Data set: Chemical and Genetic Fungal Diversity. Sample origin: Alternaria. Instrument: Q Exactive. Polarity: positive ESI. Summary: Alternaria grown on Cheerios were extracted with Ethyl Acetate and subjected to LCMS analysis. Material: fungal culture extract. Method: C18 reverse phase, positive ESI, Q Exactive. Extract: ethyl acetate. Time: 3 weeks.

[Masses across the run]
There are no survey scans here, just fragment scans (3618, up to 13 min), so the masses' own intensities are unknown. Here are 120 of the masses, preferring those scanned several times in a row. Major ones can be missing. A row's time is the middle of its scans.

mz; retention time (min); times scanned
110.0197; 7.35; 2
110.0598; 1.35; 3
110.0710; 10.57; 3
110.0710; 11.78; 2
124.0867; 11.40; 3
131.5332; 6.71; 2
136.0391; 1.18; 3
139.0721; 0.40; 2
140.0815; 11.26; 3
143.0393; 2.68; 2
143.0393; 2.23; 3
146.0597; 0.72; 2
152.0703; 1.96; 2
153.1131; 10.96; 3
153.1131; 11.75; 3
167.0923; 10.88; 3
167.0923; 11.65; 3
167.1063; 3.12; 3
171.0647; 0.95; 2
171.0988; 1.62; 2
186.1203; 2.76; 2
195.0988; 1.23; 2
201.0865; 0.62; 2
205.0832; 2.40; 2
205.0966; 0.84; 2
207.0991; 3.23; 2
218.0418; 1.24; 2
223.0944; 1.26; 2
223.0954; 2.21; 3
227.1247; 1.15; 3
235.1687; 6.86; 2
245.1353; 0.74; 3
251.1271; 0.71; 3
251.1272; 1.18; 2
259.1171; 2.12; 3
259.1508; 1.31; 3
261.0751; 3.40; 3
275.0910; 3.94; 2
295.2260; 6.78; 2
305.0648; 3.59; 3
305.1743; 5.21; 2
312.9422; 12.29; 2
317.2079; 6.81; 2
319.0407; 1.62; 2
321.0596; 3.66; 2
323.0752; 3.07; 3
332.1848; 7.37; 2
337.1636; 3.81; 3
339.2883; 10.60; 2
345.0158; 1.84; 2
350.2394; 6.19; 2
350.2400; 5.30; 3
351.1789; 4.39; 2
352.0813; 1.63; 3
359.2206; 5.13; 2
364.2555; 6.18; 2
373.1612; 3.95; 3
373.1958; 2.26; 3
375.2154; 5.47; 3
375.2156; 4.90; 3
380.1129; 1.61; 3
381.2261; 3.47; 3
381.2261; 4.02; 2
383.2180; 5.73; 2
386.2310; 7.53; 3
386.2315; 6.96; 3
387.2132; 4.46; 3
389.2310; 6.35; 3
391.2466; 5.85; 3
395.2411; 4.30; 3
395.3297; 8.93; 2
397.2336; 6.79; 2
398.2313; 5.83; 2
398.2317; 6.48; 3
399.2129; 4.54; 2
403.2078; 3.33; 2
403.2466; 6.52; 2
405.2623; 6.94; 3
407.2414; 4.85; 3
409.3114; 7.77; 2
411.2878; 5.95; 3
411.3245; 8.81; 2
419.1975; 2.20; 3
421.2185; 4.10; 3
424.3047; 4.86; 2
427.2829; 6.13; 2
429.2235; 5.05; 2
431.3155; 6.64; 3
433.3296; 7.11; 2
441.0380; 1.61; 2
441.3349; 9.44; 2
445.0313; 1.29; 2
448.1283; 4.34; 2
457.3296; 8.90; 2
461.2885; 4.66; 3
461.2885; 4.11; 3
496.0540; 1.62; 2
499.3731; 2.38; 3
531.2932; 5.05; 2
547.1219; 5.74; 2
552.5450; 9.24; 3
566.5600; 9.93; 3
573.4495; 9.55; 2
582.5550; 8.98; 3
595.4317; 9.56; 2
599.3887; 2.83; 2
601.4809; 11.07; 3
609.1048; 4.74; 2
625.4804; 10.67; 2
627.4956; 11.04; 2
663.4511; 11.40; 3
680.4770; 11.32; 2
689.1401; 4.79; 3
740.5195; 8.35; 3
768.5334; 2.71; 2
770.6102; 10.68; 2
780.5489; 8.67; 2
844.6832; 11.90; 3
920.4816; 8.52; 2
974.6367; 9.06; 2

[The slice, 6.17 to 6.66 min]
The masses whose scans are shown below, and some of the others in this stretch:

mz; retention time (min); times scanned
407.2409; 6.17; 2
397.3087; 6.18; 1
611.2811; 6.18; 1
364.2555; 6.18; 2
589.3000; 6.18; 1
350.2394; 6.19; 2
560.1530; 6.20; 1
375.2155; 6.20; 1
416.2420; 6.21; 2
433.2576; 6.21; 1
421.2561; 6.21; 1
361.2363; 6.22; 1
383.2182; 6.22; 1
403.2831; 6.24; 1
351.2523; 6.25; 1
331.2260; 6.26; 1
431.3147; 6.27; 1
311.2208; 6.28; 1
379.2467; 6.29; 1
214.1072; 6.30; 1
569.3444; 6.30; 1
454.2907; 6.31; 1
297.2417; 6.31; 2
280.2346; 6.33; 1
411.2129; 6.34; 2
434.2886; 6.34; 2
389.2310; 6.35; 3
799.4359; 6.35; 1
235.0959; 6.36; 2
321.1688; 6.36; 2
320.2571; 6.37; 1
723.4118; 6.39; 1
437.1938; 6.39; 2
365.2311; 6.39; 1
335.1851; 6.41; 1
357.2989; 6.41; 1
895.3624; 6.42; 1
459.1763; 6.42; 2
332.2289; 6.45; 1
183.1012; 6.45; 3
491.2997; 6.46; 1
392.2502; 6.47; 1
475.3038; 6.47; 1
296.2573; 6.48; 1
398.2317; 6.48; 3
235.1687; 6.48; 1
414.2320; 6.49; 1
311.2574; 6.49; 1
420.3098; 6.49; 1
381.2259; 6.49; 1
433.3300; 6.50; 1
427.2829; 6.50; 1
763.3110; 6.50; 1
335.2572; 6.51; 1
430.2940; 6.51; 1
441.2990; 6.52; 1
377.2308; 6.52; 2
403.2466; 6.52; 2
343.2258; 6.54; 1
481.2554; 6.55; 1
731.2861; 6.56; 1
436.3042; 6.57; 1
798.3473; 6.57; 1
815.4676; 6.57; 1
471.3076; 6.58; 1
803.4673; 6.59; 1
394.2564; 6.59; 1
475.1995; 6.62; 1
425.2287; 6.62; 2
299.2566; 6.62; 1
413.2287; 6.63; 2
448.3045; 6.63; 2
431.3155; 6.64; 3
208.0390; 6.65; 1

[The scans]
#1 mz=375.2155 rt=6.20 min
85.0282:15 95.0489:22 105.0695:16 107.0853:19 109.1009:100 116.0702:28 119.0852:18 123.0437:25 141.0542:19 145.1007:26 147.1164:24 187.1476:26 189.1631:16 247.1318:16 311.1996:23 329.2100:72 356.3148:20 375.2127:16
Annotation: The ion is C22H31O5+.
Assigned peaks: 85.0282: C4H5O2+; 95.0489: C6H7O+; 105.0695: C8H9+; 107.0853: C8H11+; 109.1009: C8H13+; 119.0852: C9H11+; 123.0437: C7H7O2+; 141.0542: C7H9O3+; 145.1007: C11H13+; 147.1164: C11H15+; 187.1476: C14H19+ (C8H12O5 lost); 189.1631: C14H21+ (C8H10O5 lost); 247.1318: C15H19O3+ (C7H12O2 lost); 311.1996: C21H27O2+ (CH2O2 + H2O lost); 329.2100: C21H29O3+ (CH2O2 lost); 375.2127: C22H31O5+ (precursor)

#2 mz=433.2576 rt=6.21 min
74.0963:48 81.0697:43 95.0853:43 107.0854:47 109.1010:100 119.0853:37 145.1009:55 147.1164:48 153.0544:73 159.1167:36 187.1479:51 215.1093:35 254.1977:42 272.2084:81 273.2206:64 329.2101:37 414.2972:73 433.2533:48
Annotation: Tentative composition C25H37O6+.
Assigned peaks: 81.0697: C6H9+; 95.0853: C7H11+; 107.0854: C8H11+; 109.1010: C8H13+; 119.0853: C9H11+; 145.1009: C11H13+; 147.1164: C11H15+; 153.0544: C8H9O3+; 159.1167: C12H15+; 187.1479: C14H19+; 273.2206: C19H29O+ (C6H8O5 lost); 329.2101: C21H29O3+ (C4H8O3 lost); 433.2533: C25H37O6+ (precursor)

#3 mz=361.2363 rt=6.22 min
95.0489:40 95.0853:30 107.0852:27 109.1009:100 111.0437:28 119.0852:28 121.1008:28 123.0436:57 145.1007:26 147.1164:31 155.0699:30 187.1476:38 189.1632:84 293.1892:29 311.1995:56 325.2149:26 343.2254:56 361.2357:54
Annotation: The ion is C22H33O4+. Likely class: Prenol lipids.
Assigned peaks: 95.0489: C6H7O+; 95.0853: C7H11+; 107.0852: C8H11+; 109.1009: C8H13+; 111.0437: C6H7O2+; 119.0852: C9H11+; 123.0436: C7H7O2+; 145.1007: C11H13+; 147.1164: C11H15+; 155.0699: C8H11O3+; 187.1476: C14H19+ (C8H14O4 lost); 189.1632: C14H21+ (C8H12O4 lost); 293.1892: C21H25O+; 311.1995: C21H27O2+; 325.2149: C22H29O2+ (2 H2O lost); 343.2254: C22H31O3+ (H2O lost); 361.2357: C22H33O4+ (precursor)

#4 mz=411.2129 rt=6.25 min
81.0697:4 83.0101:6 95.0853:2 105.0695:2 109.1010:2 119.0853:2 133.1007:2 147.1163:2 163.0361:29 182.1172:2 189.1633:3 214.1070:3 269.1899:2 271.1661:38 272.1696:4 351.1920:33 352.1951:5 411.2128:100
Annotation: C23H32NaO5+; most likely C23H32O5 as [M+Na]+. No structure assigned.
Chance of each structure for C23H32O5 [M+Na]+: Tricycloalternarene b, CC(=O)OCC(C)=CCCC(C)C1=CCC2(C)OC3=C(CC12)C(=O)C(O)CC3 (0.11); something else (0.89)
Assigned peaks: 81.0697: C6H9+; 83.0101: C2H4NaO2+; 95.0853: C7H11+; 105.0695: C8H9+; 109.1010: C8H13+; 119.0853: C9H11+; 133.1007: C10H13+; 147.1163: C11H15+; 163.0361: C7H8NaO3+; 189.1633: C14H21+; 269.1899: C19H25O+ (C4H7NaO4 lost); 271.1661: C16H24NaO2+ (C7H8O3 lost); 351.1920: C21H28NaO3+ (C2H4O2 lost); 411.2128: C23H32NaO5+ (precursor)

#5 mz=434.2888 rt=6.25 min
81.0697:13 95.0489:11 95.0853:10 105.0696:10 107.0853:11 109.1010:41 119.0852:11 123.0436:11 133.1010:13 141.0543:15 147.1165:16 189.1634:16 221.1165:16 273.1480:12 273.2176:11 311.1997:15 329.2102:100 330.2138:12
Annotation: C25H40NO5+; most likely C25H36O5 as [M+NH4]+. No structure assigned.
Assigned peaks: 81.0697: C6H9+; 95.0489: C6H7O+; 95.0853: C7H11+; 105.0696: C8H9+; 107.0853: C8H11+; 109.1010: C8H13+; 119.0852: C9H11+; 123.0436: C7H7O2+; 133.1010: C10H13+; 141.0543: C7H9O3+; 147.1165: C11H15+; 189.1634: C14H21+; 221.1165: C13H17O3+; 273.1480: C17H21O3+ (C8H19NO2 lost); 329.2102: C21H29O3+ (C4H11NO2 lost)

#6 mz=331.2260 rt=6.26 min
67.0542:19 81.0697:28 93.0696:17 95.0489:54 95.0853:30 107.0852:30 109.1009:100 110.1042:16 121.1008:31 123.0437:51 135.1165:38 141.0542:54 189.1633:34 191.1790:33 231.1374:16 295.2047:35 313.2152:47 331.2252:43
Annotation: The ion is C21H31O3+.
Assigned peaks: 67.0542: C5H7+; 81.0697: C6H9+; 93.0696: C7H9+; 95.0489: C6H7O+; 95.0853: C7H11+; 107.0852: C8H11+; 109.1009: C8H13+; 123.0437: C7H7O2+; 135.1165: C10H15+ (C11H16O3 lost); 141.0542: C7H9O3+ (C14H22 lost); 189.1633: C14H21+ (C7H10O3 lost); 191.1790: C14H23+ (C7H8O3 lost); 231.1374: C15H19O2+ (C6H12O lost); 295.2047: C21H27O+ (2 H2O lost); 313.2152: C21H29O2+ (H2O lost); 331.2252: C21H31O3+ (precursor)

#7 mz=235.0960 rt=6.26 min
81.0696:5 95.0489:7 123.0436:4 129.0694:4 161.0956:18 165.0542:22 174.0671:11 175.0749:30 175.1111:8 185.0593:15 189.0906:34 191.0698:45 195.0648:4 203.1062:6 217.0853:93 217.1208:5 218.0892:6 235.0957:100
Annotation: C13H15O4+; most likely C13H14O4 as [M+H]+. No structure assigned.
Assigned peaks: 81.0696: C6H9+ (C7H6O4 lost); 95.0489: C6H7O+ (C7H8O3 lost); 123.0436: C7H7O2+ (C6H8O2 lost); 129.0694: C10H9+ (C3H6O4 lost); 161.0956: C11H13O+ (C2H2O3 lost); 165.0542: C9H9O3+ (C4H6O lost); 174.0671: C11H10O2+•; 175.0749: C11H11O2+ (C2H4O2 lost); 185.0593: C12H9O2+; 189.0906: C12H13O2+ (CH2O2 lost); 191.0698: C11H11O3+ (C2H4O lost); 195.0648: C10H11O4+ (C3H4 lost); 217.0853: C13H13O3+ (H2O lost); 235.0957: C13H15O4+ (precursor)

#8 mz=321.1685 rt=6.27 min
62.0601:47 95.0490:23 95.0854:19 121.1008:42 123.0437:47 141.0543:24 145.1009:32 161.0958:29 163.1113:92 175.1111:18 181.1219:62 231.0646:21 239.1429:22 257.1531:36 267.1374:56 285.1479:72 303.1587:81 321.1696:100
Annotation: C18H25O5+; most likely C18H24O5 as [M+H]+. No structure assigned.
Chance of each structure for C18H24O5 [M+H]+: CC12CCC3C(CCC4(O)C(O)C(=O)C=CC34O)C1CCC2=O (0.04); Tricycloalternarene L, CC(CCC(=O)O)C1=CCC2(C)OC3=C(CC12)C(=O)CCC3O (0.03); Tricycloalternarene a, CC(CCC(=O)O)C1=CCC2(C)OC3=C(CC12)C(=O)C(O)CC3 (0.03); something else (0.90)
Assigned peaks: 95.0490: C6H7O+; 95.0854: C7H11+; 123.0437: C7H7O2+ (C11H18O3 lost); 141.0543: C7H9O3+ (C11H16O2 lost); 145.1009: C11H13+ (C7H12O5 lost); 161.0958: C11H13O+ (C7H12O4 lost); 163.1113: C11H15O+ (C7H10O4 lost); 175.1111: C12H15O+ (C6H10O4 lost); 181.1219: C11H17O2+ (C7H8O3 lost); 239.1429: C17H19O+; 257.1531: C17H21O2+ (CH2O2 + H2O lost); 267.1374: C18H19O2+ (3 H2O lost); 285.1479: C18H21O3+ (2 H2O lost); 303.1587: C18H23O4+ (H2O lost); 321.1696: C18H25O5+ (precursor)

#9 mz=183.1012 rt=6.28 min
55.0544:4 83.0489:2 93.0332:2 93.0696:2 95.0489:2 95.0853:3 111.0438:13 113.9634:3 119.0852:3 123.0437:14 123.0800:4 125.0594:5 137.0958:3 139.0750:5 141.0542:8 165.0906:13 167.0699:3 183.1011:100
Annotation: C10H15O3+; most likely C10H14O3 as [M+H]+. No structure assigned.
Assigned peaks: 55.0544: C4H7+ (C6H8O3 lost); 83.0489: C5H7O+ (C5H8O2 lost); 93.0332: C6H5O+ (C4H10O2 lost); 93.0696: C7H9+ (C3H6O3 lost); 95.0489: C6H7O+ (C4H8O2 lost); 95.0853: C7H11+ (C3H4O3 lost); 111.0438: C6H7O2+ (C4H8O lost); 119.0852: C9H11+ (CH2O2 + H2O lost); 123.0437: C7H7O2+ (C3H8O lost); 123.0800: C8H11O+ (C2H4O2 lost); 125.0594: C7H9O2+ (C3H6O lost); 137.0958: C9H13O+ (CH2O2 lost); 139.0750: C8H11O2+ (C2H4O lost); 141.0542: C7H9O3+ (C3H6 lost); 165.0906: C10H13O2+ (H2O lost); 167.0699: C9H11O3+ (CH4 lost); 183.1011: C10H15O3+ (precursor)

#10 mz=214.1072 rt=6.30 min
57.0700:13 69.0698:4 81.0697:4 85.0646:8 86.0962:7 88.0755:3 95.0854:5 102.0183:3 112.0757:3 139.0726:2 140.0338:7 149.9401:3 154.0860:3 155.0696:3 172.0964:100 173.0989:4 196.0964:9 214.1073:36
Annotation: C10H16NO4+; most likely C10H15NO4 as [M+H]+. No structure assigned.
Assigned peaks: 57.0700: C4H9+ (C6H7NO4 lost); 81.0697: C6H9+ (C4H7NO4 lost); 85.0646: C5H9O+ (C5H7NO3 lost); 86.0962: C5H12N+ (C5H4O4 lost); 95.0854: C7H11+ (C3H5NO4 lost); 140.0338: C6H6NO3+ (C4H10O lost); 172.0964: C8H14NO3+ (C2H2O lost); 196.0964: C10H14NO3+ (H2O lost); 214.1073: C10H16NO4+ (precursor)

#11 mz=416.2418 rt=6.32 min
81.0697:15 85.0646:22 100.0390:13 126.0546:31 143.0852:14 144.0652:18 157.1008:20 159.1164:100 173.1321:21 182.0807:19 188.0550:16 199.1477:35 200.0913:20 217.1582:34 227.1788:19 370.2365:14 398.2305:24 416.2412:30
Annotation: C24H34NO5+; most likely C24H33NO5 as [M+H]+. No structure assigned.
Assigned peaks: 81.0697: C6H9+; 85.0646: C5H9O+; 100.0390: C4H6NO2+; 126.0546: C6H8NO2+; 143.0852: C11H11+; 144.0652: C6H10NO3+; 157.1008: C12H13+; 159.1164: C12H15+; 173.1321: C13H17+; 182.0807: C9H12NO3+; 188.0550: C7H10NO5+; 199.1477: C15H19+; 200.0913: C9H14NO4+; 217.1582: C15H21O+ (C9H13NO4 lost); 227.1788: C17H23+ (C7H11NO5 lost); 370.2365: C23H32NO3+ (CH2O2 lost); 398.2305: C24H32NO4+ (H2O lost); 416.2412: C24H34NO5+ (precursor)

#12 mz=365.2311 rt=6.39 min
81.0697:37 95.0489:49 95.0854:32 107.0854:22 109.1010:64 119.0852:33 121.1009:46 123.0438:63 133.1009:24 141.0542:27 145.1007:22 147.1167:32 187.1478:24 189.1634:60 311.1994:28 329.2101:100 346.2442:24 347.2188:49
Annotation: The ion is C21H33O5+.
Assigned peaks: 81.0697: C6H9+; 95.0489: C6H7O+; 95.0854: C7H11+; 107.0854: C8H11+; 109.1010: C8H13+; 119.0852: C9H11+; 123.0438: C7H7O2+; 133.1009: C10H13+; 141.0542: C7H9O3+; 145.1007: C11H13+; 147.1167: C11H15+; 187.1478: C14H19+ (C7H14O5 lost); 189.1634: C14H21+ (C7H12O5 lost); 311.1994: C21H27O2+ (3 H2O lost); 329.2101: C21H29O3+ (2 H2O lost)

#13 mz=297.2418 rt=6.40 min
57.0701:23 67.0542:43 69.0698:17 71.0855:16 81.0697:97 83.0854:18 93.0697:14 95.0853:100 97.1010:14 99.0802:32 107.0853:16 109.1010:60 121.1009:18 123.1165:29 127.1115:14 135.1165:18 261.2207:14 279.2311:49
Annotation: The ion is C18H33O3+.
Assigned peaks: 57.0701: C4H9+; 67.0542: C5H7+; 69.0698: C5H9+; 71.0855: C5H11+; 81.0697: C6H9+; 83.0854: C6H11+; 93.0697: C7H9+; 95.0853: C7H11+; 97.1010: C7H13+; 99.0802: C6H11O+ (C12H22O2 lost); 107.0853: C8H11+ (C10H22O3 lost); 109.1010: C8H13+ (C10H20O3 lost); 123.1165: C9H15+ (C9H18O3 lost); 127.1115: C8H15O+ (C10H18O2 lost); 135.1165: C10H15+ (C8H18O3 lost); 261.2207: C18H29O+ (2 H2O lost); 279.2311: C18H31O2+ (H2O lost)

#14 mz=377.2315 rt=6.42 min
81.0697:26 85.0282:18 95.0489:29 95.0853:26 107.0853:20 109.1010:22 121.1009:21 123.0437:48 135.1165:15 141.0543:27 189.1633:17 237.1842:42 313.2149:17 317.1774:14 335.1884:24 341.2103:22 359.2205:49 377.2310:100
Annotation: The ion is C22H33O5+.
Assigned peaks: 81.0697: C6H9+; 85.0282: C4H5O2+; 95.0489: C6H7O+; 95.0853: C7H11+; 107.0853: C8H11+; 109.1010: C8H13+; 123.0437: C7H7O2+; 135.1165: C10H15+; 141.0543: C7H9O3+; 189.1633: C14H21+ (C8H12O5 lost); 237.1842: C15H25O2+ (C7H8O3 lost); 313.2149: C21H29O2+ (CH2O2 + H2O lost); 341.2103: C22H29O3+ (2 H2O lost); 359.2205: C22H31O4+ (H2O lost); 377.2310: C22H33O5+ (precursor)

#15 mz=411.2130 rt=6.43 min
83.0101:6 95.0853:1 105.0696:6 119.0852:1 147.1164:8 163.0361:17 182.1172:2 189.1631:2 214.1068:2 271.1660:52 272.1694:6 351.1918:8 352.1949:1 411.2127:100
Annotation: C23H32NaO5+; most likely C23H32O5 as [M+Na]+. No structure assigned.
Chance of each structure for C23H32O5 [M+Na]+: Tricycloalternarene b, CC(=O)OCC(C)=CCCC(C)C1=CCC2(C)OC3=C(CC12)C(=O)C(O)CC3 (0.11); something else (0.89)
Assigned peaks: 83.0101: C2H4NaO2+; 105.0696: C8H9+; 147.1164: C11H15+; 163.0361: C7H8NaO3+; 271.1660: C16H24NaO2+ (C7H8O3 lost); 351.1918: C21H28NaO3+ (C2H4O2 lost); 411.2127: C23H32NaO5+ (precursor)

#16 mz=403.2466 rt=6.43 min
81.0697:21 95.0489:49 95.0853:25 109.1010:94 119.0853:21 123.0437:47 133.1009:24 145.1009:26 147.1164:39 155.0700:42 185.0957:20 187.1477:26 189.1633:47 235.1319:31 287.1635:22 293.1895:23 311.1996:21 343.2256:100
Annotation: C24H35O5+; most likely C24H34O5 as [M+H]+. No structure assigned.
Assigned peaks: 81.0697: C6H9+; 95.0489: C6H7O+; 95.0853: C7H11+; 109.1010: C8H13+; 119.0853: C9H11+; 123.0437: C7H7O2+; 133.1009: C10H13+; 145.1009: C11H13+; 147.1164: C11H15+; 155.0700: C8H11O3+; 185.0957: C13H13O+; 187.1477: C14H19+; 189.1633: C14H21+; 235.1319: C14H19O3+ (C10H16O2 lost); 287.1635: C18H23O3+ (C6H12O2 lost); 293.1895: C21H25O+; 311.1996: C21H27O2+ (C3H8O3 lost); 343.2256: C22H31O3+ (C2H4O2 lost)

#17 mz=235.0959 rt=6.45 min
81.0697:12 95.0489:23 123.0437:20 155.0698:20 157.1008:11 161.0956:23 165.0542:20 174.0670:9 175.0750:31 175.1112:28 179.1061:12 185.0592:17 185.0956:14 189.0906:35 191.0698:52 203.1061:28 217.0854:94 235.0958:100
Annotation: The ion is C13H15O4+.
Assigned peaks: 81.0697: C6H9+ (C7H6O4 lost); 95.0489: C6H7O+ (C7H8O3 lost); 123.0437: C7H7O2+ (C6H8O2 lost); 155.0698: C8H11O3+ (C5H4O lost); 157.1008: C12H13+ (CH2O4 lost); 161.0956: C11H13O+ (C2H2O3 lost); 165.0542: C9H9O3+ (C4H6O lost); 175.0750: C11H11O2+ (C2H4O2 lost); 179.1061: C11H15O2+ (C2O2 lost); 185.0592: C12H9O2+; 189.0906: C12H13O2+ (CH2O2 lost); 191.0698: C11H11O3+ (C2H4O lost); 217.0854: C13H13O3+ (H2O lost); 235.0958: C13H15O4+ (precursor)

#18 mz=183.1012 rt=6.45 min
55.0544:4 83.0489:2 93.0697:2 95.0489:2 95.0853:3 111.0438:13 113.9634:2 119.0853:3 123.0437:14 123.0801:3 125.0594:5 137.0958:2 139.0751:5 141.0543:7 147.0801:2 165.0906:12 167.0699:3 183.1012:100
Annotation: C10H15O3+; most likely C10H14O3 as [M+H]+. No structure assigned.
Assigned peaks: 55.0544: C4H7+ (C6H8O3 lost); 83.0489: C5H7O+ (C5H8O2 lost); 93.0697: C7H9+ (C3H6O3 lost); 95.0489: C6H7O+ (C4H8O2 lost); 95.0853: C7H11+ (C3H4O3 lost); 111.0438: C6H7O2+ (C4H8O lost); 119.0853: C9H11+ (CH2O2 + H2O lost); 123.0437: C7H7O2+ (C3H8O lost); 123.0801: C8H11O+ (C2H4O2 lost); 125.0594: C7H9O2+ (C3H6O lost); 137.0958: C9H13O+ (CH2O2 lost); 139.0751: C8H11O2+ (C2H4O lost); 141.0543: C7H9O3+ (C3H6 lost); 147.0801: C10H11O+ (2 H2O lost); 165.0906: C10H13O2+ (H2O lost); 167.0699: C9H11O3+ (CH4 lost); 183.1012: C10H15O3+ (precursor)

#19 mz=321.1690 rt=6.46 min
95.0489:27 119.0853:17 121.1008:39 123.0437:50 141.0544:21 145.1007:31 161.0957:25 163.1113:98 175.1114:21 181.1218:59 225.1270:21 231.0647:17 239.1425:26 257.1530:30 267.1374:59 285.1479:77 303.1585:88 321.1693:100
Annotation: C18H25O5+; most likely C18H24O5 as [M+H]+. No structure assigned.
Chance of each structure for C18H24O5 [M+H]+: CC12CCC3C(CCC4(O)C(O)C(=O)C=CC34O)C1CCC2=O (0.04); Tricycloalternarene L, CC(CCC(=O)O)C1=CCC2(C)OC3=C(CC12)C(=O)CCC3O (0.03); Tricycloalternarene a, CC(CCC(=O)O)C1=CCC2(C)OC3=C(CC12)C(=O)C(O)CC3 (0.03); something else (0.90)
Assigned peaks: 95.0489: C6H7O+; 119.0853: C9H11+; 123.0437: C7H7O2+ (C11H18O3 lost); 141.0544: C7H9O3+ (C11H16O2 lost); 145.1007: C11H13+ (C7H12O5 lost); 161.0957: C11H13O+ (C7H12O4 lost); 163.1113: C11H15O+ (C7H10O4 lost); 175.1114: C12H15O+ (C6H10O4 lost); 181.1218: C11H17O2+ (C7H8O3 lost); 225.1270: C16H17O+; 239.1425: C17H19O+; 257.1530: C17H21O2+ (CH2O2 + H2O lost); 267.1374: C18H19O2+ (3 H2O lost); 285.1479: C18H21O3+ (2 H2O lost); 303.1585: C18H23O4+ (H2O lost); 321.1693: C18H25O5+ (precursor)

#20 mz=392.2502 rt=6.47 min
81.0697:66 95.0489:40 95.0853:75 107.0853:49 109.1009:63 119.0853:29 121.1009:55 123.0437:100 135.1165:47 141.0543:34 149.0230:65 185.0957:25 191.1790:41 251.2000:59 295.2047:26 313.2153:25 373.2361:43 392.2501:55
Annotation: C23H35O5+; most likely C23H34O5 as [M+H]+. No structure assigned. What was isolated is the M+1 isotope of that ion.

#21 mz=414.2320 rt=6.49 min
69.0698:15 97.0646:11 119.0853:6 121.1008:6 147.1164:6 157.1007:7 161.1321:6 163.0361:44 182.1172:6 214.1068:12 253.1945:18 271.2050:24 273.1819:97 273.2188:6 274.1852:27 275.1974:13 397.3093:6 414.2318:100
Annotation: Small ions: 161.1321 C12H17+, 157.1007 C12H13+, 147.1164 C11H15+, 119.0853 C9H11+, 97.0646 C6H9O+, 69.0698 C5H9+. Formula: undetermined. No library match.

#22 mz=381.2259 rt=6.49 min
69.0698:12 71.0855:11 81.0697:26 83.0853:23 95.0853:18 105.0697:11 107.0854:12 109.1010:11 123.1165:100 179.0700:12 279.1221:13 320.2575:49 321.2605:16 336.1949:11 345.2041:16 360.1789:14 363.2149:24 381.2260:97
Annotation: Tentative composition C21H33O6+.
Assigned peaks: 69.0698: C5H9+; 71.0855: C5H11+; 81.0697: C6H9+; 83.0853: C6H11+; 95.0853: C7H11+; 105.0697: C8H9+; 107.0854: C8H11+; 109.1010: C8H13+; 123.1165: C9H15+; 179.0700: C10H11O3+; 279.1221: C15H19O5+ (C6H14O lost); 345.2041: C21H29O4+ (2 H2O lost); 363.2149: C21H31O5+ (H2O lost); 381.2260: C21H33O6+ (precursor)

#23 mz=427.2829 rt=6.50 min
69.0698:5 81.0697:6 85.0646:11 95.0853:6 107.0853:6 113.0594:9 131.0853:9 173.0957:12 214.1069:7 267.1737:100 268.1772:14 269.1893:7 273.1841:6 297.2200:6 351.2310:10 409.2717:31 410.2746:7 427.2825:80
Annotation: The ion is C27H39O4+.
Assigned peaks: 69.0698: C5H9+; 81.0697: C6H9+; 85.0646: C5H9O+; 95.0853: C7H11+; 107.0853: C8H11+; 113.0594: C6H9O2+; 131.0853: C10H11+; 173.0957: C12H13O+; 267.1737: C19H23O+ (C8H16O3 lost); 269.1893: C19H25O+ (C8H14O3 lost); 273.1841: C18H25O2+ (C9H14O2 lost); 297.2200: C21H29O+ (C6H10O3 lost); 351.2310: C24H31O2+ (C3H8O2 lost); 409.2717: C27H37O3+ (H2O lost); 427.2825: C27H39O4+ (precursor)

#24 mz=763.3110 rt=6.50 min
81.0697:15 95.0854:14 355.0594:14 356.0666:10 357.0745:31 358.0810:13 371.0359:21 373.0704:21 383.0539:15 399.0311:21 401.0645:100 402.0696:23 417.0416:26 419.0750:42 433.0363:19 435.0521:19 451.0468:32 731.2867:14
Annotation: Mass differences fit CH4O to 731.2867. Small ions: 95.0854 C7H11+, 81.0697 C6H9+. Formula: undetermined. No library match.

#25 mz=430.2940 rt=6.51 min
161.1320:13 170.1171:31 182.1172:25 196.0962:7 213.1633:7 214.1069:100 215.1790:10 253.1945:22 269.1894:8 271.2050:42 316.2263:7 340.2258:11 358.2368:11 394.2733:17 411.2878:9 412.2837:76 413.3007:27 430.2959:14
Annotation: C26H39NO4, [M+H]+: CCC(C)c1c(O)c(C(=O)C2C3C(C)CC(C)CC3C=CC2C2(C)OC2C)c(O)n1C or an isomer (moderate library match).
Assigned peaks: 161.1320: C12H17+; 170.1171: C9H16NO2+; 182.1172: C10H16NO2+; 196.0962: C10H14NO3+; 213.1633: C16H21+; 214.1069: C10H16NO4+; 215.1790: C16H23+; 316.2263: C20H30NO2+ (C6H10O2 lost); 340.2258: C22H30NO2+ (C4H10O2 lost); 358.2368: C22H32NO3+ (C4H8O lost); 394.2733: C26H36NO2+ (2 H2O lost); 412.2837: C26H38NO3+ (H2O lost); 430.2959: C26H40NO4+ (precursor)

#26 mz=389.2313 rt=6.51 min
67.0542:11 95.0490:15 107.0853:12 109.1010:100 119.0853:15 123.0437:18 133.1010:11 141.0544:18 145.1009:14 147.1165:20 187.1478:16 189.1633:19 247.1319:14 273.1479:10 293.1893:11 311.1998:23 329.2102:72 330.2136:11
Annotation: This mass peaks at the same time as that of scan 4, and the two masses fit one molecule, C23H32O5, as [M+Na]+ there and [M+H]+ here. That would make the ion C23H33O5+.
Assigned peaks: 67.0542: C5H7+; 95.0490: C6H7O+; 107.0853: C8H11+; 109.1010: C8H13+; 119.0853: C9H11+; 123.0437: C7H7O2+; 133.1010: C10H13+; 141.0544: C7H9O3+; 145.1009: C11H13+; 147.1165: C11H15+; 187.1478: C14H19+; 189.1633: C14H21+; 247.1319: C15H19O3+ (C8H14O2 lost); 273.1479: C17H21O3+ (C6H12O2 lost); 293.1893: C21H25O+; 311.1998: C21H27O2+ (C2H6O3 lost); 329.2102: C21H29O3+ (C2H4O2 lost)

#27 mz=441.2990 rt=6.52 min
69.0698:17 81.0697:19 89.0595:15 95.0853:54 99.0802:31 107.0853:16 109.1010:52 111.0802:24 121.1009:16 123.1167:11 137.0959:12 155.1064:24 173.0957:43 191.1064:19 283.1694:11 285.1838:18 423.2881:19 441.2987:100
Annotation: C28H41O4+; most likely C28H40O4 as [M+H]+. No structure assigned. Likely class: Steroids and steroid derivatives.
Assigned peaks: 69.0698: C5H9+; 81.0697: C6H9+; 95.0853: C7H11+; 99.0802: C6H11O+; 107.0853: C8H11+; 109.1010: C8H13+; 111.0802: C7H11O+; 123.1167: C9H15+; 137.0959: C9H13O+; 155.1064: C9H15O2+; 173.0957: C12H13O+; 191.1064: C12H15O2+; 283.1694: C19H23O2+ (C9H18O2 lost); 285.1838: C19H25O2+ (C9H16O2 lost); 423.2881: C28H39O3+ (H2O lost); 441.2987: C28H41O4+ (precursor)

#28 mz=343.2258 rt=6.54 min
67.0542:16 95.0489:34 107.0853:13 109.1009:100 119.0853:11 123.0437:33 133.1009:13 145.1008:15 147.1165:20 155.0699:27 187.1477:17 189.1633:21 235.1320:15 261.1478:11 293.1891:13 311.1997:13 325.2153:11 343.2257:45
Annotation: The ion is C22H31O3+.
Assigned peaks: 67.0542: C5H7+; 95.0489: C6H7O+; 107.0853: C8H11+; 109.1009: C8H13+; 119.0853: C9H11+; 123.0437: C7H7O2+; 133.1009: C10H13+; 145.1008: C11H13+ (C11H18O3 lost); 147.1165: C11H15+ (C11H16O3 lost); 155.0699: C8H11O3+ (C14H20 lost); 187.1477: C14H19+ (C8H12O3 lost); 189.1633: C14H21+ (C8H10O3 lost); 235.1320: C14H19O3+ (C8H12 lost); 261.1478: C16H21O3+ (C6H10 lost); 293.1891: C21H25O+; 311.1997: C21H27O2+ (CH4O lost); 325.2153: C22H29O2+ (H2O lost); 343.2257: C22H31O3+ (precursor)

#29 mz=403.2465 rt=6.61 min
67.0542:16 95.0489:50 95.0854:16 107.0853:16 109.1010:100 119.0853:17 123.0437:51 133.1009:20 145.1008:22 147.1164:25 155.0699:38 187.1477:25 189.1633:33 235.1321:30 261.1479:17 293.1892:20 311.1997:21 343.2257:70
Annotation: C24H35O5+; most likely C24H34O5 as [M+H]+. No structure assigned.
Assigned peaks: 67.0542: C5H7+; 95.0489: C6H7O+; 95.0854: C7H11+; 107.0853: C8H11+; 109.1010: C8H13+; 119.0853: C9H11+; 123.0437: C7H7O2+; 133.1009: C10H13+; 145.1008: C11H13+; 147.1164: C11H15+; 155.0699: C8H11O3+; 187.1477: C14H19+; 189.1633: C14H21+; 235.1321: C14H19O3+ (C10H16O2 lost); 261.1479: C16H21O3+ (C8H14O2 lost); 293.1892: C21H25O+; 311.1997: C21H27O2+ (C3H8O3 lost); 343.2257: C22H31O3+ (C2H4O2 lost)

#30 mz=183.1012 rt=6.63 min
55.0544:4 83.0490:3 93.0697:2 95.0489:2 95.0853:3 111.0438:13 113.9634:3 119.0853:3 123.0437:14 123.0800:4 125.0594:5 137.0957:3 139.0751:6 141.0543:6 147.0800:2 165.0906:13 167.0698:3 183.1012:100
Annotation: C10H15O3+; most likely C10H14O3 as [M+H]+. No structure assigned.
Assigned peaks: 55.0544: C4H7+ (C6H8O3 lost); 83.0490: C5H7O+ (C5H8O2 lost); 93.0697: C7H9+ (C3H6O3 lost); 95.0489: C6H7O+ (C4H8O2 lost); 95.0853: C7H11+ (C3H4O3 lost); 111.0438: C6H7O2+ (C4H8O lost); 119.0853: C9H11+ (CH2O2 + H2O lost); 123.0437: C7H7O2+ (C3H8O lost); 123.0800: C8H11O+ (C2H4O2 lost); 125.0594: C7H9O2+ (C3H6O lost); 137.0957: C9H13O+ (CH2O2 lost); 139.0751: C8H11O2+ (C2H4O lost); 141.0543: C7H9O3+ (C3H6 lost); 147.0800: C10H11O+ (2 H2O lost); 165.0906: C10H13O2+ (H2O lost); 167.0698: C9H11O3+ (CH4 lost); 183.1012: C10H15O3+ (precursor)

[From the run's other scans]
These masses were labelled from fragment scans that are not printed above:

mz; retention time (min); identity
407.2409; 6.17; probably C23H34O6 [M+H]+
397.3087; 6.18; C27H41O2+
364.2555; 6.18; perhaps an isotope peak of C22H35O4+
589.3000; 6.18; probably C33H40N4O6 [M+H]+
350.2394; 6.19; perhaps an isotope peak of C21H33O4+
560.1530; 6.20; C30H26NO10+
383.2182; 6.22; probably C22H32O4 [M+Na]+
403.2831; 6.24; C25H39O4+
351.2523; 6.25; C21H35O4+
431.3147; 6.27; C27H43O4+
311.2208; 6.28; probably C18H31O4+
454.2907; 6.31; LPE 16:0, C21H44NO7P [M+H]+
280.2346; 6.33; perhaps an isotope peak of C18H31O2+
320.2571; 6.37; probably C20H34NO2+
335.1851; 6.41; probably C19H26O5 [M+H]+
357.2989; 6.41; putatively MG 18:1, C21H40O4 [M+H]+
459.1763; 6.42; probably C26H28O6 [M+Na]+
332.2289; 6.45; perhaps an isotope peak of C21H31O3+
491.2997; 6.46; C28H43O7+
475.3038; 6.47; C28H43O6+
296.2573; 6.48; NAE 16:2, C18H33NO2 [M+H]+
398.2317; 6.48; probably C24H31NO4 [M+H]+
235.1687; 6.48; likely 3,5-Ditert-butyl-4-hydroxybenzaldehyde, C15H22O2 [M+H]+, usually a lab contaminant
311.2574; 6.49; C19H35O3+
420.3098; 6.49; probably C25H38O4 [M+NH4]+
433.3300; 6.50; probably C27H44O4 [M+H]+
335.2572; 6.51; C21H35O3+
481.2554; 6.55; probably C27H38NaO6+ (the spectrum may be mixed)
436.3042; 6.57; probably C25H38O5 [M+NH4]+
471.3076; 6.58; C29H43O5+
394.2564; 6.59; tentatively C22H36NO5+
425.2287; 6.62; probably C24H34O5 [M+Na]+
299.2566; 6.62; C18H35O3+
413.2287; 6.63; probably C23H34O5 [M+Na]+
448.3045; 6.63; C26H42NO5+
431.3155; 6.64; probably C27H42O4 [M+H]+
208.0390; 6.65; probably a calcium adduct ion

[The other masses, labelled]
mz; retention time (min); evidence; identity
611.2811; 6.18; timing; probably [M+Na]+ of the molecule that gives 589.3000 (C33H40N4O6)
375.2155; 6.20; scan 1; C22H31O5+
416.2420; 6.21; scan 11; probably C24H33NO5 [M+H]+
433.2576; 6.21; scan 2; tentatively C25H37O6+
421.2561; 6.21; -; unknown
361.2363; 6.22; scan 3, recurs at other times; C22H33O4+ (perhaps background, or a peak's tail)
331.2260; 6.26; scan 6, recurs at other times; C21H31O3+ (perhaps background, or a peak's tail)
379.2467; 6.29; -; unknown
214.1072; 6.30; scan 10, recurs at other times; probably C10H15NO4 [M+H]+ (perhaps background, or a peak's tail)
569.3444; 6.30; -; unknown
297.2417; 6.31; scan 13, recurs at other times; C18H33O3+ (perhaps background, or a peak's tail)
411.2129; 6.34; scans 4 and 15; probably C23H32O5 [M+Na]+
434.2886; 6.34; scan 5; probably C25H36O5 [M+NH4]+
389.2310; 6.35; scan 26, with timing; probably [M+H]+ of the molecule that gives 411.2129 (C23H32O5)
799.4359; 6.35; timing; probably [2M+Na]+ of the molecule that gives 411.2129 (C23H32O5)
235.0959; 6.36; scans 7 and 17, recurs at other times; probably C13H14O4 [M+H]+ (perhaps background, or a peak's tail)
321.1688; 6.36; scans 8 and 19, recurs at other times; probably C18H24O5 [M+H]+ (perhaps background, or a peak's tail)
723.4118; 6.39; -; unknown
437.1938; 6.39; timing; probably [M+H]+ of the molecule that gives 459.1763 (C26H28O6)
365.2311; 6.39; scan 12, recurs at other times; C21H33O5+ (perhaps background, or a peak's tail)
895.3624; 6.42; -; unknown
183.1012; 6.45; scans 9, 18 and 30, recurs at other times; probably C10H14O3 [M+H]+ (perhaps background, or a peak's tail)
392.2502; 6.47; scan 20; perhaps an isotope peak of C23H35O5+
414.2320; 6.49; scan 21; unknown
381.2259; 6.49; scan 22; tentatively C21H33O6+
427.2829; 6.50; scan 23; C27H39O4+
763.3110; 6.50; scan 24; unknown
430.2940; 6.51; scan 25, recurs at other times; tentatively CCC(C)c1c(O)c(C(=O)C2C3C(C)CC(C)CC3C=CC2C2(C)OC2C)c(O)n1C or an isomer, C26H39NO4 [M+H]+ (perhaps background, or a peak's tail)
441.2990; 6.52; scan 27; probably C28H40O4 [M+H]+
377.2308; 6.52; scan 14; C22H33O5+
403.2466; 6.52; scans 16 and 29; probably C24H34O5 [M+H]+
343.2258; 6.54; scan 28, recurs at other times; C22H31O3+ (perhaps background, or a peak's tail)
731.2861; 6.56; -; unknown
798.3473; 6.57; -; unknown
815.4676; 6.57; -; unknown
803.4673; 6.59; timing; probably [2M+Na]+ of the molecule that gives 413.2287 (C23H34O5)
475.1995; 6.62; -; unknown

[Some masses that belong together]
- At 6.18 min, 2 masses probably come from one molecule, C33H40N4O6: 589.3000 [M+H]+ and 611.2811 [M+Na]+.
- At 6.34 min, 3 masses probably come from one molecule, C23H32O5: 411.2129 [M+Na]+, 389.2310 [M+H]+ and 799.4359 [2M+Na]+.
- At 6.42 min, 2 masses probably come from one molecule, C26H28O6: 459.1763 [M+Na]+ and 437.1938 [M+H]+.
- At 6.63 min, 2 masses probably come from one molecule, C23H34O5: 413.2287 [M+Na]+ and 803.4673 [2M+Na]+.